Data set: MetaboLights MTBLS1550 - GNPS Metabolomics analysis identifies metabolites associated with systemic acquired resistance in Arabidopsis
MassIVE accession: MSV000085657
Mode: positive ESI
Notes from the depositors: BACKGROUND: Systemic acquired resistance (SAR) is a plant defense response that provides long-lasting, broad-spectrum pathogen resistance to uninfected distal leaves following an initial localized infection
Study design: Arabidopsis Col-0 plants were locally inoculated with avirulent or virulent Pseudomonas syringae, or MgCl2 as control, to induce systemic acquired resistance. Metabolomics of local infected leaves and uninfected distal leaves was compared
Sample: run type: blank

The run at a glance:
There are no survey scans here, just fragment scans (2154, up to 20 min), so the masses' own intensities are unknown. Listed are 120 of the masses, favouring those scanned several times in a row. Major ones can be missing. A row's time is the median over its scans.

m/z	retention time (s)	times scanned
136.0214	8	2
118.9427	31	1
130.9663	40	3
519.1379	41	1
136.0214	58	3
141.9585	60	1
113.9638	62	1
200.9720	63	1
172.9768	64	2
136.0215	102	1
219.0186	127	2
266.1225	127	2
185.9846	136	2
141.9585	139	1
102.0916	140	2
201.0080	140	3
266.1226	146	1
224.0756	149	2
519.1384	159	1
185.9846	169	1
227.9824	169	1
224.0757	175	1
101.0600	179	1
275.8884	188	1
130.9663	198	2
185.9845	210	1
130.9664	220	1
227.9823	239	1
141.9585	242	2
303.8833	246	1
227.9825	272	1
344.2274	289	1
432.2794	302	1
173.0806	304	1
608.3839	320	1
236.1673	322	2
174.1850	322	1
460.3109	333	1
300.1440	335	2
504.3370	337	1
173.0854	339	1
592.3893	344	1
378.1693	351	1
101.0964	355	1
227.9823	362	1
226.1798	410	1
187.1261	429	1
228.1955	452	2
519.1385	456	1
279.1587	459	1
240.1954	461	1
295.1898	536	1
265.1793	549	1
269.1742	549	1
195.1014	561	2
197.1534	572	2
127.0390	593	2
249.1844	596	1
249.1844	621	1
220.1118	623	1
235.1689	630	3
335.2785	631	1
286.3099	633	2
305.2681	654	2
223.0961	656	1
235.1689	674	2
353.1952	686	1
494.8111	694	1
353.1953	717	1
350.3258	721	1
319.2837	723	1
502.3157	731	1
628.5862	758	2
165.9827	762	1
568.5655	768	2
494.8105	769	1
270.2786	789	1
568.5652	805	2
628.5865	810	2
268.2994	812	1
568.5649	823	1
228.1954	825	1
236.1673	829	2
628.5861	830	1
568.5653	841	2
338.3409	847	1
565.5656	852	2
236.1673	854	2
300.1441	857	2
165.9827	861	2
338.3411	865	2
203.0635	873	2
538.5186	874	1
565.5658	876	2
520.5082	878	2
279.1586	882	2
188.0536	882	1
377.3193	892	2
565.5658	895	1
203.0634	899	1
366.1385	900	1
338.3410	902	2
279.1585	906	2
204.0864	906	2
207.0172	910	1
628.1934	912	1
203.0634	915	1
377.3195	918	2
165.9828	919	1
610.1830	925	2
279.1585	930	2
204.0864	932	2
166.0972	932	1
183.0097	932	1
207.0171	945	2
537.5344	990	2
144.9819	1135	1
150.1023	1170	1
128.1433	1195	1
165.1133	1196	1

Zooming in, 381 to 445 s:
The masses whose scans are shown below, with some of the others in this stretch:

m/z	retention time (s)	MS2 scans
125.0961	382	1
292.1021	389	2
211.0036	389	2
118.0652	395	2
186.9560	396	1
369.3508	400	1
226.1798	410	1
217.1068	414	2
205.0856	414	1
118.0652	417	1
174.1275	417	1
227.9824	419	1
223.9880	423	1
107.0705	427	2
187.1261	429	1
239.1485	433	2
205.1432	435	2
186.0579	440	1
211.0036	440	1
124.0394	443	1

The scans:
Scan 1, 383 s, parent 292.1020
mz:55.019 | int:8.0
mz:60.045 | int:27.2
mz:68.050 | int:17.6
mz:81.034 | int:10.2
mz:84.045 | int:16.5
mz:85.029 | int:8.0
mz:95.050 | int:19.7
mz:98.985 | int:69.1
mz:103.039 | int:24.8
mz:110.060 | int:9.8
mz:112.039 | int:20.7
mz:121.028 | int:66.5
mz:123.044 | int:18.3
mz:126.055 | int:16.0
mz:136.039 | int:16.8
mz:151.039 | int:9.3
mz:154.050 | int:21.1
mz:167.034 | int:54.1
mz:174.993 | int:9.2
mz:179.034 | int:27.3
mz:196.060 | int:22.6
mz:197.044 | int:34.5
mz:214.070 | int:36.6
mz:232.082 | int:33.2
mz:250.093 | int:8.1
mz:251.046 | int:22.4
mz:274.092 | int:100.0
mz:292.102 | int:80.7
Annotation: Tentatively N-acetylneuraminate, CC(=O)NC1C(O)CC(O)(C(=O)O)OC1C(O)C(O)CO (C11H19NO9, [M+H-H2O]+).
Chance of each structure:
- N-acetylneuraminate, CC(=O)NC1C(O)CC(O)(C(=O)O)OC1C(O)C(O)CO as [M+H-H2O]+ 0.50
- 5-N-Acetyl-2-deoxy-2,3-didehydro-neuraminic acid, CC(=O)NC1C(O)C=C(C(=O)O)OC1C(O)C(O)CO as [M+H]+ 0.15
- CC(=O)NC1C(O)CC2(O)OC1C(C(O)CO)OC2=O as [M+H]+ 0.05
- CC(=O)NC1C2CC(O)(OC1C(O)C(O)CO)C(=O)O2 as [M+H]+ 0.05
- CC(=O)NC(C(O)C(O)CO)C1OC(O)(C(=O)O)CC1O as [M+H-H2O]+ 0.05
- other 0.20
Peak assignments:
- 292.102 = C11H18NO8+ (precursor)
- 274.092 = C11H16NO7+ loss of H2O
- 250.093 = C9H16NO7+ loss of C2H2O
- 232.082 = C9H14NO6+ loss of C2H4O2
- 214.070 = C9H12NO5+ loss of C2H6O3
- 197.044 = C9H9O5+
- 196.060 = C9H10NO4+
- 179.034 = C9H7O4+
- 167.034 = C8H7O4+
- 154.050 = C7H8NO3+
- 151.039 = C8H7O3+
- 136.039 = C7H6NO2+
- 126.055 = C6H8NO2+
- 123.044 = C7H7O2+
- 121.028 = C7H5O2+
- 112.039 = C5H6NO2+
- 110.060 = C6H8NO+
- 103.039 = C4H7O3+
- 95.050 = C6H7O+
- 85.029 = C4H5O2+
- 84.045 = C4H6NO+
- 81.034 = C5H5O+
- 68.050 = C4H6N+
- 60.045 = C2H6NO+
- 55.019 = C3H3O+

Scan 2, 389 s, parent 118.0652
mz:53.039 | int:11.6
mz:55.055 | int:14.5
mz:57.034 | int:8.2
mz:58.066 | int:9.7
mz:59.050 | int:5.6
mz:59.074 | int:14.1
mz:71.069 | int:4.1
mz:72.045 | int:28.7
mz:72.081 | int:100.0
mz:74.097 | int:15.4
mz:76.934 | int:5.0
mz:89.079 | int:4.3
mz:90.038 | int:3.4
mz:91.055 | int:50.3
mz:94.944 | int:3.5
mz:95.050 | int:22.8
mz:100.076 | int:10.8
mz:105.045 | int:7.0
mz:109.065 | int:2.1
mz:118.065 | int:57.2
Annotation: Ion formula probably C8H8N+.

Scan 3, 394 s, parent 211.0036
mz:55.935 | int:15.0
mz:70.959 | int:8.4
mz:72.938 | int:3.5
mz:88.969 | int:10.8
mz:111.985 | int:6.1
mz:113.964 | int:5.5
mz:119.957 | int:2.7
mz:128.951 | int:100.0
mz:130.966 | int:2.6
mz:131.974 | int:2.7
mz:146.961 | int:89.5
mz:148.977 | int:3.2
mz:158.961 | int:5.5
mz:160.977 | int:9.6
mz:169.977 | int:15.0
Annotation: Reads as inorganic or metal-containing ion.

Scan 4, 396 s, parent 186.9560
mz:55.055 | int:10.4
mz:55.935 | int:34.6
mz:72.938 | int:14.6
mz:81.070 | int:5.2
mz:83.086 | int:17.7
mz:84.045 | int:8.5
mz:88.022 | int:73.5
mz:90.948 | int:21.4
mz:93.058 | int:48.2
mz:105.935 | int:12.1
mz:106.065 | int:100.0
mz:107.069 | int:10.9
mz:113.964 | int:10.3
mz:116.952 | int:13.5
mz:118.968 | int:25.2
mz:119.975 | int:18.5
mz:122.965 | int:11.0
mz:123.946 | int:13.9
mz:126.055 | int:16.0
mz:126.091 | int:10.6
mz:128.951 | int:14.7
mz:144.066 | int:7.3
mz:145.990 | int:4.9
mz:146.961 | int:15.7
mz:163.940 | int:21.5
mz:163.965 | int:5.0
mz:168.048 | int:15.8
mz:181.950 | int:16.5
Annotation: Reads as iron adduct ion (FeC4H5NO4+).

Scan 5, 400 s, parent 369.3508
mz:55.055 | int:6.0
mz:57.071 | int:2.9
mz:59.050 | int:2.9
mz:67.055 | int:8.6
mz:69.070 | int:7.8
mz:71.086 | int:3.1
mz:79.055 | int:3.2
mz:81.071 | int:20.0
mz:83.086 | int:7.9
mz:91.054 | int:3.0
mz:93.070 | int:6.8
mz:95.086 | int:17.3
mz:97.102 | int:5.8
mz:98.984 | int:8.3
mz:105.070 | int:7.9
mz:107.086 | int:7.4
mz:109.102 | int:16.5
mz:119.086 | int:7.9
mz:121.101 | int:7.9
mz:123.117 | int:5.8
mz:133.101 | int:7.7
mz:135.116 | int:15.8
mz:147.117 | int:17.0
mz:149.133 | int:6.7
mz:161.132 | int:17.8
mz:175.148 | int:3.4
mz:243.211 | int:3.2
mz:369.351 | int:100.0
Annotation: Composition C27H45+; not identified further.
Chance of each structure:
- Cholestan-3-One, CC(C)CCCC(C)C1CCC2C3CCC4CC(=O)CCC4(C)C3CCC12C as [M+H-H2O]+ 0.18
- 5-beta-cholestan-3-beta,6-beta-diol, CC(C)CCCC(C)C1CCC2C3CC(O)C4CC(O)CCC4(C)C3CCC12C as [M+H-2H2O]+ 0.07
- 5beta-cholestane-3alpha,7alpha-diol, CC(C)CCCC(C)C1CCC2C3C(O)CC4CC(O)CCC4(C)C3CCC12C as [M+H-2H2O]+ 0.06
- 5alpha-Hydroxycholesterol, CC(C)CCCC(C)C1CCC2C3CCC4(O)CC(O)CCC4(C)C3CCC12C as [M+H-2H2O]+ 0.06
- CC(C)CCCC(C)C1CCC2C3CCC4CC(O)CC(O)C4(C)C3CCC12C as [M+H-2H2O]+ 0.05
- other 0.58
Peak assignments:
- 369.351 = C27H45+ (precursor)
- 243.211 = C18H27+
- 175.148 = C13H19+
- 161.132 = C12H17+
- 149.133 = C11H17+
- 147.117 = C11H15+
- 135.116 = C10H15+
- 133.101 = C10H13+
- 123.117 = C9H15+
- 121.101 = C9H13+
- 119.086 = C9H11+
- 109.102 = C8H13+
- 107.086 = C8H11+
- 105.070 = C8H9+
- 97.102 = C7H13+
- 95.086 = C7H11+
- 93.070 = C7H9+
- 91.054 = C7H7+
- 83.086 = C6H11+
- 81.071 = C6H9+
- 79.055 = C6H7+
- 71.086 = C5H11+
- 69.070 = C5H9+
- 67.055 = C5H7+
- 57.071 = C4H9+
- 55.055 = C4H7+

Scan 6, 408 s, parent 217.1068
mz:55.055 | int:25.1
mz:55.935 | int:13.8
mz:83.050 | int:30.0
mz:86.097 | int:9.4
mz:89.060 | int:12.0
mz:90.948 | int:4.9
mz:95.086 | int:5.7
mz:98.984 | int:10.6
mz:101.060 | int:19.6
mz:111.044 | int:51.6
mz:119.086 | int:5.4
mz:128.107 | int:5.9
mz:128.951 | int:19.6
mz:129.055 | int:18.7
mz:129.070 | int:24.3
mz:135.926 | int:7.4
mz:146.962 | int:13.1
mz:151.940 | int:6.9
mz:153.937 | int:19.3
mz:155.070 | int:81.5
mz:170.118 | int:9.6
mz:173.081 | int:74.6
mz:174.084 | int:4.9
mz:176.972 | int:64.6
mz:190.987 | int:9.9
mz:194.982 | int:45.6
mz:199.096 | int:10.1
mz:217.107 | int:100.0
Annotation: Mass differences fit H2O to 199.096, C6H10O5 to 55.055. Small ions: 173.081 C8H13O4+, 155.070 C8H11O3+, 129.055 C6H9O3+, 111.044 C6H7O2+, 101.060 C5H9O2+, 95.086 C7H11+.

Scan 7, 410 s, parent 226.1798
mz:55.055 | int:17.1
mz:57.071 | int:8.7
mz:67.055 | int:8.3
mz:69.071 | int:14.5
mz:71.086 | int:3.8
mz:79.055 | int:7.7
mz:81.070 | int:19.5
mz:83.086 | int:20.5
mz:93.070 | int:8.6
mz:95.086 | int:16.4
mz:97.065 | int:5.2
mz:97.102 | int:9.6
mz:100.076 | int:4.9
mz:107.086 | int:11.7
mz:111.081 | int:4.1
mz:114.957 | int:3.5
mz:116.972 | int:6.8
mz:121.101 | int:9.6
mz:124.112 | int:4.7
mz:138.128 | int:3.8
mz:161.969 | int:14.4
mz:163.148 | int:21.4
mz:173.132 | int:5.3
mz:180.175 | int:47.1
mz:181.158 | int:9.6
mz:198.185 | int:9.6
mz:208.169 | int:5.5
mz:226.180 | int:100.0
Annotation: Composition C13H24NO2+; not identified further.
Peak assignments:
- 226.180 = C13H24NO2+ (precursor)
- 208.169 = C13H22NO+ loss of H2O
- 198.185 = C12H24NO+ loss of CO
- 181.158 = C12H21O+ loss of CH3NO
- 180.175 = C12H22N+ loss of CH2O2
- 173.132 = C13H17+ loss of 2 H2O + NH3
- 163.148 = C12H19+ loss of CH5NO2
- 138.128 = C9H16N+ loss of C4H8O2
- 124.112 = C8H14N+
- 121.101 = C9H13+
- 111.081 = C7H11O+
- 107.086 = C8H11+
- 100.076 = C5H10NO+
- 97.102 = C7H13+
- 97.065 = C6H9O+
- 95.086 = C7H11+
- 93.070 = C7H9+
- 83.086 = C6H11+
- 81.070 = C6H9+
- 79.055 = C6H7+
- 71.086 = C5H11+
- 69.071 = C5H9+
- 67.055 = C5H7+
- 57.071 = C4H9+
- 55.055 = C4H7+

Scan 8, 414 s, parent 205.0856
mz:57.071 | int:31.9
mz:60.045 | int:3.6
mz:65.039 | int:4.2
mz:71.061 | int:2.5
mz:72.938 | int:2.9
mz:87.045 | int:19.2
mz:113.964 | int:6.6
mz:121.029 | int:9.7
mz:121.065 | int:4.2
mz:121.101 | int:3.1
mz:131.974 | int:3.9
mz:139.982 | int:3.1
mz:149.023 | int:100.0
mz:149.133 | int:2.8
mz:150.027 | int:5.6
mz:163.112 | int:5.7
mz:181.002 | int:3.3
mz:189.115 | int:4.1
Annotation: Likely Monobutyl phthalate, CCCCOC(=O)c1ccccc1C(=O)O or a close isomer (C12H14O4, [M+H-H2O]+).
Chance of each structure for C12H14O4 [M+H-H2O]+:
- Monobutyl phthalate, CCCCOC(=O)c1ccccc1C(=O)O 0.32
- other 0.68
Peak assignments:
- 149.023 = C8H5O3+ loss of C4H8
- 121.065 = C8H9O+ loss of C4H4O2
- 121.029 = C7H5O2+ loss of C5H8O
- 87.045 = C4H7O2+
- 65.039 = C5H5+
- 57.071 = C4H9+

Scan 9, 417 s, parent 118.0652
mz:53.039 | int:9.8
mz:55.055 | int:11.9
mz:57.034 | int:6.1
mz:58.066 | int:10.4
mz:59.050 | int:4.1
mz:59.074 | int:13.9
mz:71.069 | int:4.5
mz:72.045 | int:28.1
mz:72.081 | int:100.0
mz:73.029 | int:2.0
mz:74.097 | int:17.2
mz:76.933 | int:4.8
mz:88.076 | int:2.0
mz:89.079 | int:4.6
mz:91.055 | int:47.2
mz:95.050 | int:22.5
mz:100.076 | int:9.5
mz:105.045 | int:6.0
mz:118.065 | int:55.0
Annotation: Ion formula probably C8H8N+.

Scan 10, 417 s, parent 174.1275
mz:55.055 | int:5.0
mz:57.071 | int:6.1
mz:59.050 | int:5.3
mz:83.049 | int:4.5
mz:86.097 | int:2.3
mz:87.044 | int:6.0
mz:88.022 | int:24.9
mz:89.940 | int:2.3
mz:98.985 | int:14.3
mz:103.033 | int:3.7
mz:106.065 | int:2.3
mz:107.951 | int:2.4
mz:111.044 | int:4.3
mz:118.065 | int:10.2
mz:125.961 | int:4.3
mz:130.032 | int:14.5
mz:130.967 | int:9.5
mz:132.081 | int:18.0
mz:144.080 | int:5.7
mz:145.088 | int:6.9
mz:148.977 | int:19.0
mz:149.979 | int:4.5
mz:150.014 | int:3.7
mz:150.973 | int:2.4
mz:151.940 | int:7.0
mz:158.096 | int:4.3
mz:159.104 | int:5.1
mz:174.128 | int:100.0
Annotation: Ion formula probably C12H16N+. The call may need more than this one scan.

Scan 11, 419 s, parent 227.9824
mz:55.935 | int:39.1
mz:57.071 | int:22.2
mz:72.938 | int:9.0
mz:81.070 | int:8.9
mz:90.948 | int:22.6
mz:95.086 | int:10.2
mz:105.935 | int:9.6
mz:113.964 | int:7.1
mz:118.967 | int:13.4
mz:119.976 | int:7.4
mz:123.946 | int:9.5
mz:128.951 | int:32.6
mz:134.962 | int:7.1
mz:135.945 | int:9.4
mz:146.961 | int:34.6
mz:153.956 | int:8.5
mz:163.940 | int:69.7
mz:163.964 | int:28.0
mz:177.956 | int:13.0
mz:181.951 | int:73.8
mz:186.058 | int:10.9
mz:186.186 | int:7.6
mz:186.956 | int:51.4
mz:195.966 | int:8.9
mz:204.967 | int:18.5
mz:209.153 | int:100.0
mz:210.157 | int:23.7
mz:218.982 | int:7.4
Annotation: Reads as inorganic or metal-containing ion.

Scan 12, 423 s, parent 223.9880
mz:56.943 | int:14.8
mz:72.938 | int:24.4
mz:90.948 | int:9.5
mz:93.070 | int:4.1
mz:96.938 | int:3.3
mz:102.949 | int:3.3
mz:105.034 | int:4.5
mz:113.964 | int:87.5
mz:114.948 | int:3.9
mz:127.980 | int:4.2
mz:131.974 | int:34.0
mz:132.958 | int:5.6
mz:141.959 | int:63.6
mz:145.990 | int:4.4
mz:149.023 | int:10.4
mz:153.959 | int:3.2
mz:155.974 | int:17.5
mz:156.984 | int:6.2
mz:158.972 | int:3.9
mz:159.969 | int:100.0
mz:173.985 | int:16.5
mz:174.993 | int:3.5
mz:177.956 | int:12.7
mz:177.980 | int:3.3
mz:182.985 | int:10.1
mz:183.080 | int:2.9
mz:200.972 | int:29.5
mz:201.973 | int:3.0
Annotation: Reads as inorganic or metal-containing ion.

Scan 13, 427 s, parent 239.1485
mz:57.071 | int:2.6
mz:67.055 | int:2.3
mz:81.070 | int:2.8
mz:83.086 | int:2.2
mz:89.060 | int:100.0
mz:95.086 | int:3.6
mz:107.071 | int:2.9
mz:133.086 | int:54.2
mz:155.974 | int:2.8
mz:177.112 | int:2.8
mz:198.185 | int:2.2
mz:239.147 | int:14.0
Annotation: Likely pentaethylene glycol, OCCOCCOCCOCCOCCO or a close isomer (C10H22O6, [M+H]+).
Chance of each structure for C10H22O6 [M+H]+:
- pentaethylene glycol, OCCOCCOCCOCCOCCO 0.44
- other 0.56
Peak assignments:
- 239.147 = C10H23O6+ (precursor)
- 133.086 = C6H13O3+
- 89.060 = C4H9O2+

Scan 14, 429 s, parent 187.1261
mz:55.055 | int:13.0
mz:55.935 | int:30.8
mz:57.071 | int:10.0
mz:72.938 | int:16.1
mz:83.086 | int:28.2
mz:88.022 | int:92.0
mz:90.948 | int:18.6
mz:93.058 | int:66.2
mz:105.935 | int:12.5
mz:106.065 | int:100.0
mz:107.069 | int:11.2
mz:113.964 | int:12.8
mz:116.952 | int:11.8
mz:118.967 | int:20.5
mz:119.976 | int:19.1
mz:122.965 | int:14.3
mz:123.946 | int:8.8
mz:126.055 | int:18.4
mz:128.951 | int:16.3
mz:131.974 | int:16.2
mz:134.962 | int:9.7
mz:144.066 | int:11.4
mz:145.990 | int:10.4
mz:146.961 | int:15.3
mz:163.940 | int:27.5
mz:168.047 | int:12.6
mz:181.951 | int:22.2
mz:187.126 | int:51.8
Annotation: Ion formula probably C9H19N2S+. The call may need more than this one scan.

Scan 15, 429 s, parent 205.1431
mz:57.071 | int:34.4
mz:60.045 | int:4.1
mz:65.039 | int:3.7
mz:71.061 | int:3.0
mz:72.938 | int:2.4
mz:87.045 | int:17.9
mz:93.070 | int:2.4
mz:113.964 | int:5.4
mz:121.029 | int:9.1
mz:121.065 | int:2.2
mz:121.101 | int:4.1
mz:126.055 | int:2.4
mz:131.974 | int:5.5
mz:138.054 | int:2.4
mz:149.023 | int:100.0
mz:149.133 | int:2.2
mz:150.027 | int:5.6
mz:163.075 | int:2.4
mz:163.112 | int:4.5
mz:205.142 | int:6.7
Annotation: Ion formula probably C10H21O4+. Some main peaks are unassigned, so the spectrum may be mixed.

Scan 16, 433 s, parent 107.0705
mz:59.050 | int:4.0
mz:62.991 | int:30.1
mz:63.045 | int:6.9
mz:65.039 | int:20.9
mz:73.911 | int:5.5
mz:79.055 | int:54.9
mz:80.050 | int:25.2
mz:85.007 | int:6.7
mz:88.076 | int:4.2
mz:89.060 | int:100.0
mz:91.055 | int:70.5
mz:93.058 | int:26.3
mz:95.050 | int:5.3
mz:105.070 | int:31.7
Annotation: Likely Diethylene glycol, OCCOCCO (C4H10O3, [M+H]+).

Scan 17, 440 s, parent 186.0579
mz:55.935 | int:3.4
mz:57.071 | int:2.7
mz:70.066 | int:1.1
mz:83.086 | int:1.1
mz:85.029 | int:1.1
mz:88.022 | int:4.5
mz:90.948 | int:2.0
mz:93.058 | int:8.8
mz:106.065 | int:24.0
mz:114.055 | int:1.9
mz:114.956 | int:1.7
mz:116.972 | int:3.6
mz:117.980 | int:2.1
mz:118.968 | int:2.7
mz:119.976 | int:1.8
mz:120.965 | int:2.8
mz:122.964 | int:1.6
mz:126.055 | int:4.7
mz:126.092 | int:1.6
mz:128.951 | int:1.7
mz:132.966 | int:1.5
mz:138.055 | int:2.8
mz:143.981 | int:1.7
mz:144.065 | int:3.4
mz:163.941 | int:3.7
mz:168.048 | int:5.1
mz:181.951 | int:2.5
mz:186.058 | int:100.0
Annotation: Ion C8H12NO2S+, likely [M+H]+ of C8H11NO2S; structure open.
Peak assignments:
- 186.058 = C8H12NO2S+ (precursor)
- 168.048 = C8H10NOS+ loss of H2O
- 138.055 = C7H8NO2+ loss of CH4S
- 126.092 = C7H12NO+ loss of COS
- 126.055 = C6H8NO2+ loss of C2H4S
- 114.055 = C5H8NO2+ loss of C3H4S
- 106.065 = C7H8N+ loss of CH4O2S
- 93.058 = C6H7N+•
- 88.022 = C3H6NS+ loss of C5H6O2
- 85.029 = C4H5O2+
- 83.086 = C6H11+
- 70.066 = C4H8N+
- 57.071 = C4H9+

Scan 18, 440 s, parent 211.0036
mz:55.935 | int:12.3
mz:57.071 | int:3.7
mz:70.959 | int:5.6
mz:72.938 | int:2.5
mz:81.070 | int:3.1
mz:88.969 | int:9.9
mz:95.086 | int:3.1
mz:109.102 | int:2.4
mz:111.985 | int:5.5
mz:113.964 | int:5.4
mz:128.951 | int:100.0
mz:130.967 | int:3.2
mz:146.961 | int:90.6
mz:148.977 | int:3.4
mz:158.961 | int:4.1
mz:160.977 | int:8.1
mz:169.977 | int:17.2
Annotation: Reads as inorganic or metal-containing ion.

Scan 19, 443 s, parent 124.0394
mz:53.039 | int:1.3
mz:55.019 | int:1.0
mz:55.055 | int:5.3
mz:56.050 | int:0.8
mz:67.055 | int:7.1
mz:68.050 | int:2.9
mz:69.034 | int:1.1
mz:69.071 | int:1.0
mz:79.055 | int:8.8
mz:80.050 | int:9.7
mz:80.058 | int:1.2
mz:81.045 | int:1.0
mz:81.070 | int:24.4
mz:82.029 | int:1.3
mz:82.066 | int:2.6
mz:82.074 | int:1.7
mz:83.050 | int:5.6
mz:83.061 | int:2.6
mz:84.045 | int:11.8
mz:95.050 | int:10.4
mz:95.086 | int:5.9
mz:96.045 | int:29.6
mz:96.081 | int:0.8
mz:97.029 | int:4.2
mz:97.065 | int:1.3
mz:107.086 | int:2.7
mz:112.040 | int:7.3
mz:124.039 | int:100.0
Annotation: Ion formula probably C6H6NO2+. The call may need more than this one scan.

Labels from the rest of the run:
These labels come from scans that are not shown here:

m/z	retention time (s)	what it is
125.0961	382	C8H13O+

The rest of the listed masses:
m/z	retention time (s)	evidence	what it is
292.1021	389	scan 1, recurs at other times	tentatively N-acetylneuraminate, C11H19NO9 [M+H-H2O]+ (perhaps background, or a peak's tail)
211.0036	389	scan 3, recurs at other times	probably an inorganic or metal-containing ion (perhaps background, or a peak's tail)
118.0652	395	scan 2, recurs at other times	tentatively C8H8N+ (perhaps background, or a peak's tail)
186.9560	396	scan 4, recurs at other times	probably an iron adduct ion (perhaps background, or a peak's tail)
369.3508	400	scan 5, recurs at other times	C27H45+ (perhaps background, or a peak's tail)
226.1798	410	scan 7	C13H24NO2+
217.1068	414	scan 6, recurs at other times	not assigned (perhaps background, or a peak's tail)
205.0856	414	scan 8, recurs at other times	likely Monobutyl phthalate or an isomer, C12H14O4 [M+H-H2O]+, usually a lab contaminant (perhaps background, or a peak's tail)
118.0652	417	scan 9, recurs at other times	tentatively C8H8N+ (perhaps background, or a peak's tail)
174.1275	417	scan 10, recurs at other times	tentatively C12H16N+ (perhaps background, or a peak's tail)
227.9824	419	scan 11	probably an inorganic or metal-containing ion
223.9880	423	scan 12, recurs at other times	probably an inorganic or metal-containing ion (perhaps background, or a peak's tail)
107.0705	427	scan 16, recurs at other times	likely Diethylene glycol, C4H10O3 [M+H]+, usually a lab contaminant (perhaps background, or a peak's tail)
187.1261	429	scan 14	tentatively C9H19N2S+
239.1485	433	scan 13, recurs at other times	likely pentaethylene glycol or an isomer, C10H22O6 [M+H]+, usually a lab contaminant (perhaps background, or a peak's tail)
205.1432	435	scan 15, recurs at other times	tentatively C10H21O4+ (the spectrum may be mixed) (perhaps background, or a peak's tail)
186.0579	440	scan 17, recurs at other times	probably C8H11NO2S [M+H]+ (perhaps background, or a peak's tail)
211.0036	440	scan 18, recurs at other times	probably an inorganic or metal-containing ion (perhaps background, or a peak's tail)
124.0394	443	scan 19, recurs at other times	tentatively C6H6NO2+ (perhaps background, or a peak's tail)